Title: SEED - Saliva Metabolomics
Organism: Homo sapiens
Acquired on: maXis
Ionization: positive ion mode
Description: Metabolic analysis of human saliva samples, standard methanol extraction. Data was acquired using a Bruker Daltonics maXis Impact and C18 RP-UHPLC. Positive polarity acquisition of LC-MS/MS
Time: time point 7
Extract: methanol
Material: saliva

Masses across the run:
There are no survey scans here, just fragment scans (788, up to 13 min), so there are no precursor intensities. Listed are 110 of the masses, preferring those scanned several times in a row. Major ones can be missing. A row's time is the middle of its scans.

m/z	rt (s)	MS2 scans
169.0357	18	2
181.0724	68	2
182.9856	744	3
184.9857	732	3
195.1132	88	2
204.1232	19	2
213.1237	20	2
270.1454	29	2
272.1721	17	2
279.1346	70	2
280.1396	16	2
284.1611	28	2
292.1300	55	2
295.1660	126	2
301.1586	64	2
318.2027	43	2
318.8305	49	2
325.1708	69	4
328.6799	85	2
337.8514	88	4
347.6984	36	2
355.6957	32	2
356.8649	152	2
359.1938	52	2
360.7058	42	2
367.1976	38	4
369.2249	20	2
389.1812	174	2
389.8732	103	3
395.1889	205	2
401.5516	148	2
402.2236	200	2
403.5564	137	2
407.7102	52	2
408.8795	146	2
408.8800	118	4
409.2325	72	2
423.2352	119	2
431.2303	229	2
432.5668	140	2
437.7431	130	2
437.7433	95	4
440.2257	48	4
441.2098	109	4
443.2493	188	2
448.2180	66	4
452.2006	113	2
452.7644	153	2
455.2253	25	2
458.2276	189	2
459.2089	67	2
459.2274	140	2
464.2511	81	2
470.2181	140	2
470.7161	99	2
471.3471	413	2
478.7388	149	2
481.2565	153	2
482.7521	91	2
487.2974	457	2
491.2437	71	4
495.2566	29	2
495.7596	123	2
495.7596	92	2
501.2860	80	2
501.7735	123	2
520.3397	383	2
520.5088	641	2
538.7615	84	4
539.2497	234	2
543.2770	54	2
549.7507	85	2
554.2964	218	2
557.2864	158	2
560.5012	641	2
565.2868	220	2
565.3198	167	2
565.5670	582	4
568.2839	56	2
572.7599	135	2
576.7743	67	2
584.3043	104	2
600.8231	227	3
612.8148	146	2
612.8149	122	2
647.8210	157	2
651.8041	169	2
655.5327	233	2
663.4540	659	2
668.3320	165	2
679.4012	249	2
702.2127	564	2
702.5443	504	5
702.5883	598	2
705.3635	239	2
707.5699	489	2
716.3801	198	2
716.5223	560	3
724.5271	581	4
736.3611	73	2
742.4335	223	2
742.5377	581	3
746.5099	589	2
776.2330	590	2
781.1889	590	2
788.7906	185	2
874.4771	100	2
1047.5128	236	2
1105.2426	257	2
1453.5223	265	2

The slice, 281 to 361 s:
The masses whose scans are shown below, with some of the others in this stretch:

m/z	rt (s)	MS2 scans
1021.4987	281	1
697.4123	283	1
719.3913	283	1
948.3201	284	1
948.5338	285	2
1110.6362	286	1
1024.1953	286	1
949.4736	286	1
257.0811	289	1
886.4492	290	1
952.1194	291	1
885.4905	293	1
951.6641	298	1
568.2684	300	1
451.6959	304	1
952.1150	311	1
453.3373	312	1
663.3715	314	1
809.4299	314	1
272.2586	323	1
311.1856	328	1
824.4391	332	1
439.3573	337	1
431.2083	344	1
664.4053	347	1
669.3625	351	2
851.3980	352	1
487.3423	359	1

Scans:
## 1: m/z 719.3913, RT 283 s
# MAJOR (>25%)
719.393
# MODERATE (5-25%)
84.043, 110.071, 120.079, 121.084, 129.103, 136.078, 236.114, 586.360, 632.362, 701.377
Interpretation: Losses from the precursor: H2O to 701.377. Small ions: 129.103 C6H13N2O+, 110.071 C5H8N3+. Often a marker: 110.071 (histidine immonium); isomers are possible.

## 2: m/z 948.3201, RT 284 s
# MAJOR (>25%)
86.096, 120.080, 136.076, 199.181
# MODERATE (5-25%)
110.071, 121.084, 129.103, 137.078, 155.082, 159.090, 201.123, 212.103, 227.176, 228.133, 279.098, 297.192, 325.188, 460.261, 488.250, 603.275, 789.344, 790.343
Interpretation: Small ions: 129.103 C6H13N2O+, 120.080 C8H10N+, 86.096 C5H12N+. Often a marker: 120.080 (phenylalanine immonium), 86.096 (leucine or isoleucine immonium); isomers are possible.

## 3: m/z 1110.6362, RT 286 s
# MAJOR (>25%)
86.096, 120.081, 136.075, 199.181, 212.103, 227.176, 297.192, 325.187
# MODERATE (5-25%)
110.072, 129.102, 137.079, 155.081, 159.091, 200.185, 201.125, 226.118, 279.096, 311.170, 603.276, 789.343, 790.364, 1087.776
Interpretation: Small ions: 120.081 C8H10N+, 86.096 C5H12N+. Often a marker: 120.081 (phenylalanine immonium), 86.096 (leucine or isoleucine immonium); isomers are possible.

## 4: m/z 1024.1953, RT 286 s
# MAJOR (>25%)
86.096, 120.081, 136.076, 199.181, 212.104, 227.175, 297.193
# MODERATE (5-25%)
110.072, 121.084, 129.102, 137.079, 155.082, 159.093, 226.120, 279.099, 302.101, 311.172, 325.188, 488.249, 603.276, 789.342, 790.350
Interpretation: Small ions: 129.102 C6H13N2O+, 120.081 C8H10N+, 86.096 C5H12N+. Often a marker: 120.081 (phenylalanine immonium), 86.096 (leucine or isoleucine immonium); isomers are possible.

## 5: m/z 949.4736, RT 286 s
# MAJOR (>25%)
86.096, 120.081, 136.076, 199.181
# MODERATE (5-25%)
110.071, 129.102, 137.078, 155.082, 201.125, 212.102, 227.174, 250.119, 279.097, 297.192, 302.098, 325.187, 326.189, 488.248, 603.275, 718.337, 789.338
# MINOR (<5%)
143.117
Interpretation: Small ions: 120.081 C8H10N+, 110.071 C5H8N3+, 86.096 C5H12N+. Often a marker: 120.081 (phenylalanine immonium), 86.096 (leucine or isoleucine immonium); isomers are possible.

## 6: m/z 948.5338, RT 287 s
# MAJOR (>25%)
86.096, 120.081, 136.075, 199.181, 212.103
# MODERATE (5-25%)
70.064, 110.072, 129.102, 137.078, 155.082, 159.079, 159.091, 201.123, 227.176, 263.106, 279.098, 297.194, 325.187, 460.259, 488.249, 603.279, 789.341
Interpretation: Small ions: 159.091 C10H11N2+, 120.081 C8H10N+, 86.096 C5H12N+. Often a marker: 120.081 (phenylalanine immonium), 86.096 (leucine or isoleucine immonium); isomers are possible.

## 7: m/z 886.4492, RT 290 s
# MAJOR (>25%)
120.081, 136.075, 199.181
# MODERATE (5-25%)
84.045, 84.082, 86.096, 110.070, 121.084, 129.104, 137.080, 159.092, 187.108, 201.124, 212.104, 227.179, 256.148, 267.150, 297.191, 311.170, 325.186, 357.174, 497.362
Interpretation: Small ions: 159.092 C10H11N2+, 120.081 C8H10N+, 86.096 C5H12N+, 84.082 C5H10N+, 84.045 C4H6NO+. Often a marker: 120.081 (phenylalanine immonium), 86.096 (leucine or isoleucine immonium); isomers are possible.

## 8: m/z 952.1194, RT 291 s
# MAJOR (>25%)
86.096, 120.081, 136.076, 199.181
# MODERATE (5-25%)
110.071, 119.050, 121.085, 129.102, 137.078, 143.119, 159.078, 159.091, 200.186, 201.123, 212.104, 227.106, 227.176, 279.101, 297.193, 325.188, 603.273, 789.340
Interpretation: Small ions: 159.091 C10H11N2+, 143.119 C7H15N2O+, 129.102 C6H13N2O+, 120.081 C8H10N+, 110.071 C5H8N3+, 86.096 C5H12N+. Often a marker: 120.081 (phenylalanine immonium), 110.071 (histidine immonium), 86.096 (leucine or isoleucine immonium); isomers are possible.

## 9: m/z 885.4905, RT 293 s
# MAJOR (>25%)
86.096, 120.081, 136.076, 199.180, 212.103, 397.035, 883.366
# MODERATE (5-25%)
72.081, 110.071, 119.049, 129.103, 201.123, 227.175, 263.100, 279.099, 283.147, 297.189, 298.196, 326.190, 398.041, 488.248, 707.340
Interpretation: Small ions: 129.103 C6H13N2O+, 120.081 C8H10N+, 110.071 C5H8N3+, 86.096 C5H12N+, 72.081 C4H10N+. Often a marker: 120.081 (phenylalanine immonium), 110.071 (histidine immonium), 86.096 (leucine or isoleucine immonium); isomers are possible.

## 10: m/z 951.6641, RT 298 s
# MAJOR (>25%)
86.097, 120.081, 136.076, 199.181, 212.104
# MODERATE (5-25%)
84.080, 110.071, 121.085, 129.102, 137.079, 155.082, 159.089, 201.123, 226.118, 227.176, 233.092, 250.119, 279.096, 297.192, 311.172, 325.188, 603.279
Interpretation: Small ions: 120.081 C8H10N+, 110.071 C5H8N3+, 86.097 C5H12N+, 84.080 C5H10N+. Often a marker: 120.081 (phenylalanine immonium), 110.071 (histidine immonium), 86.097 (leucine or isoleucine immonium); isomers are possible.

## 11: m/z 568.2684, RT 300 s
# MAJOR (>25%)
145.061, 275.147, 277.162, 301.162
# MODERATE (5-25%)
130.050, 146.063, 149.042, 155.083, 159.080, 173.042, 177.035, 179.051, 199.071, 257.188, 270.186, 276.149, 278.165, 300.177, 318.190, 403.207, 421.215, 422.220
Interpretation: Small ions: 145.061 C5H9N2O3+, 130.050 C5H8NO3+.

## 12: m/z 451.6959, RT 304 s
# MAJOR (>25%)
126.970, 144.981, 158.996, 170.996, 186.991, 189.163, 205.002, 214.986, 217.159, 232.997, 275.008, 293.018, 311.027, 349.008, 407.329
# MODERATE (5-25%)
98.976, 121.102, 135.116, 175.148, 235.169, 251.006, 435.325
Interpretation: Small ions: 121.102 C9H13+.

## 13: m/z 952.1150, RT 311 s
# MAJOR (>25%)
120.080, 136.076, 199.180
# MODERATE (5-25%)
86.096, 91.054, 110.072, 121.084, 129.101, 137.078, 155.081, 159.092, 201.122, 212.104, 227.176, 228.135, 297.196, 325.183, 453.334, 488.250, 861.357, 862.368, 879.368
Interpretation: Small ions: 159.092 C10H11N2+, 136.076 C8H10NO+, 120.080 C8H10N+, 91.054 C7H7+, 86.096 C5H12N+. Often a marker: 136.076 (tyrosine immonium), 120.080 (phenylalanine immonium), 86.096 (leucine or isoleucine immonium); isomers are possible.

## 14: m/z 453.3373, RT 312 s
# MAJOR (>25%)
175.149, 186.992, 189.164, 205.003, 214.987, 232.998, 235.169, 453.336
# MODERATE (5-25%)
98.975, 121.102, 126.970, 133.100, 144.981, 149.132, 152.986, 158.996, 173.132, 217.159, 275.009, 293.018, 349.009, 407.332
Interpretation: Ion C30H45O3+, likely [M+H]+ of C30H44O3; structure open. Much of the strong signal is not assigned to this ion.

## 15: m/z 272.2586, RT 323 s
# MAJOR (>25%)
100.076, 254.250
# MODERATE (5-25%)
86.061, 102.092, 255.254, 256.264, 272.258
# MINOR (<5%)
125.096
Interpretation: Ion C16H34NO2+, likely [M+H]+ of C16H33NO2; structure open.

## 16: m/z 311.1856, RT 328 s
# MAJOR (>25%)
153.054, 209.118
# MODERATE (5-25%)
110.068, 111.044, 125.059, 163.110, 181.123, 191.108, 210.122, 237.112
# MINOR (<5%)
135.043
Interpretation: Ion C17H27O5+, likely [M+H]+ of C17H26O5; structure open.
Peak formulas, by exact mass:
- 237.112 C13H17O4+
- 209.118 C12H17O3+
- 181.123 C11H17O2+
- 153.054 C8H9O3+
- 135.043 C8H7O2+
- 125.059 C7H9O2+
- 111.044 C6H7O2+

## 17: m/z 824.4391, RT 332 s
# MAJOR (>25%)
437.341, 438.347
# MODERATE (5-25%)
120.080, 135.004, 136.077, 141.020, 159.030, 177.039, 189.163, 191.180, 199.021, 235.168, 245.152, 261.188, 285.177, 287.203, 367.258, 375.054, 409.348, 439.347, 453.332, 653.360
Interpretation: Small ions: 136.077 C8H10NO+, 120.080 C8H10N+.

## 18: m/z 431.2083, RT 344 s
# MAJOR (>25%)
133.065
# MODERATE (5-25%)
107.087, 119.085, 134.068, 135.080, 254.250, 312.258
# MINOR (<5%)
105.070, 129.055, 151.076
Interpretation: Ion C24H31O7+, likely [M+H]+ of C24H30O7; structure open. Likely class: Benzene and substituted derivatives.
Peak formulas, by exact mass:
- 151.076 C9H11O2+
- 135.080 C9H11O+
- 133.065 C9H9O+
- 129.055 C6H9O3+
- 119.085 C9H11+
- 105.070 C8H9+

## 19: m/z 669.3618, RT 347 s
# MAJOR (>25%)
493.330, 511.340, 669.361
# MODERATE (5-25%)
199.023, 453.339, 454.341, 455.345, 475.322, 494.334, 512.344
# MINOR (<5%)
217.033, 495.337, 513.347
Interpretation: [M+Na]+ of C36H54O10; a weak lead is CC1(C(=O)O)CCC2(C)CCC3(C)C(=CC(=O)C4C5(C)CCC(OC6OC(C(=O)O)C(O)C(O)C6O)C(C)(C)C5CCC43C)C2C1 or something close to it. This ion alone may not settle the call.
Peak formulas, by exact mass:
- 669.361 precursor
- 493.330 C30H46NaO4+
- 454.341 C28H47NaO3+•
- 453.339 C30H45O3+
- 217.033 C6H10NaO7+
- 199.023 C8H7O6+

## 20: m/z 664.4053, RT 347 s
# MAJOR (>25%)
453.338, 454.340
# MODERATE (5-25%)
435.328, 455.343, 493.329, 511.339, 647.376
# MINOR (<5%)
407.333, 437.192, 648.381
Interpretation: Comes out with scan 19, and the two masses fit one molecule, C36H54O10, as [M+Na]+ there and [M+NH4]+ here. [M+NH4]+ of C36H54O10; a weak lead is CC1(C(=O)O)CCC2(C)CCC3(C)C(=CC(=O)C4C5(C)CCC(OC6OC(C(=O)O)C(O)C(O)C6O)C(C)(C)C5CCC43C)C2C1 or something close to it.
Peak formulas, by exact mass:
- 647.376 C36H55O10+
- 511.339 C32H47O5+
- 453.338 C30H45O3+
- 435.328 C30H43O2+

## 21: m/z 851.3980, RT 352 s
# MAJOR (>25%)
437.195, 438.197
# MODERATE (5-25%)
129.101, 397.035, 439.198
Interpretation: Ion formula probably C48H60NaO12+.

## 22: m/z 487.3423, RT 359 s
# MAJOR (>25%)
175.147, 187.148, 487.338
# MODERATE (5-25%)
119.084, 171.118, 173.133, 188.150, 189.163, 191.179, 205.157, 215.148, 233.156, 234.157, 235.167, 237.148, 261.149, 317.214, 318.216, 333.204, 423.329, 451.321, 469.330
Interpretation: Losses from the precursor: H2O to 469.330, 2 H2O to 451.321. Small ions: 173.133 C13H17+, 171.118 C13H15+.

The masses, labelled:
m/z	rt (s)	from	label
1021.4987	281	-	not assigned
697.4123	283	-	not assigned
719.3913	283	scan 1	not assigned
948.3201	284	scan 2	not assigned
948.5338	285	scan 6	not assigned
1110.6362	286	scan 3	not assigned
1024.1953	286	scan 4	not assigned
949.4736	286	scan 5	not assigned
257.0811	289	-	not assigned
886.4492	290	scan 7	not assigned
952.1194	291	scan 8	not assigned
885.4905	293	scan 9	not assigned
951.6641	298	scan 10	not assigned
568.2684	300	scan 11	not assigned
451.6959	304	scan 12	not assigned
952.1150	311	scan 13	not assigned
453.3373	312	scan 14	probably C30H44O3 [M+H]+ (the spectrum may be mixed)
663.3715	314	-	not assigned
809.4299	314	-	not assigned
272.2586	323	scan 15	probably C16H33NO2 [M+H]+
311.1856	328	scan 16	probably C17H26O5 [M+H]+
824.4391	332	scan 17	not assigned
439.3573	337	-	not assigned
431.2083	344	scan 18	probably C24H30O7 [M+H]+
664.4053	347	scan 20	tentatively CC1(C(=O)O)CCC2(C)CCC3(C)C(=CC(=O)C4C5(C)CCC(OC6OC(C(=O)O)C(O)C(O)C6O)C(C)(C)C5CCC43C)C2C1 or an isomer, C36H54O10 [M+NH4]+
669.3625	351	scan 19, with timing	probably [M+Na]+ of the molecule that gives 664.4053 (C36H54O10)
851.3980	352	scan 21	tentatively C48H60NaO12+
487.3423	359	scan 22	not assigned

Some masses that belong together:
- At 347 s, 2 masses probably come from one molecule, tentatively CC1(C(=O)O)CCC2(C)CCC3(C)C(=CC(=O)C4C5(C)CCC(OC6OC(C(=O)O)C(O)C(O)C6O)C(C)(C)C5CCC43C)C2C1 or an isomer (C36H54O10): 664.4053 [M+NH4]+ and 669.3625 [M+Na]+.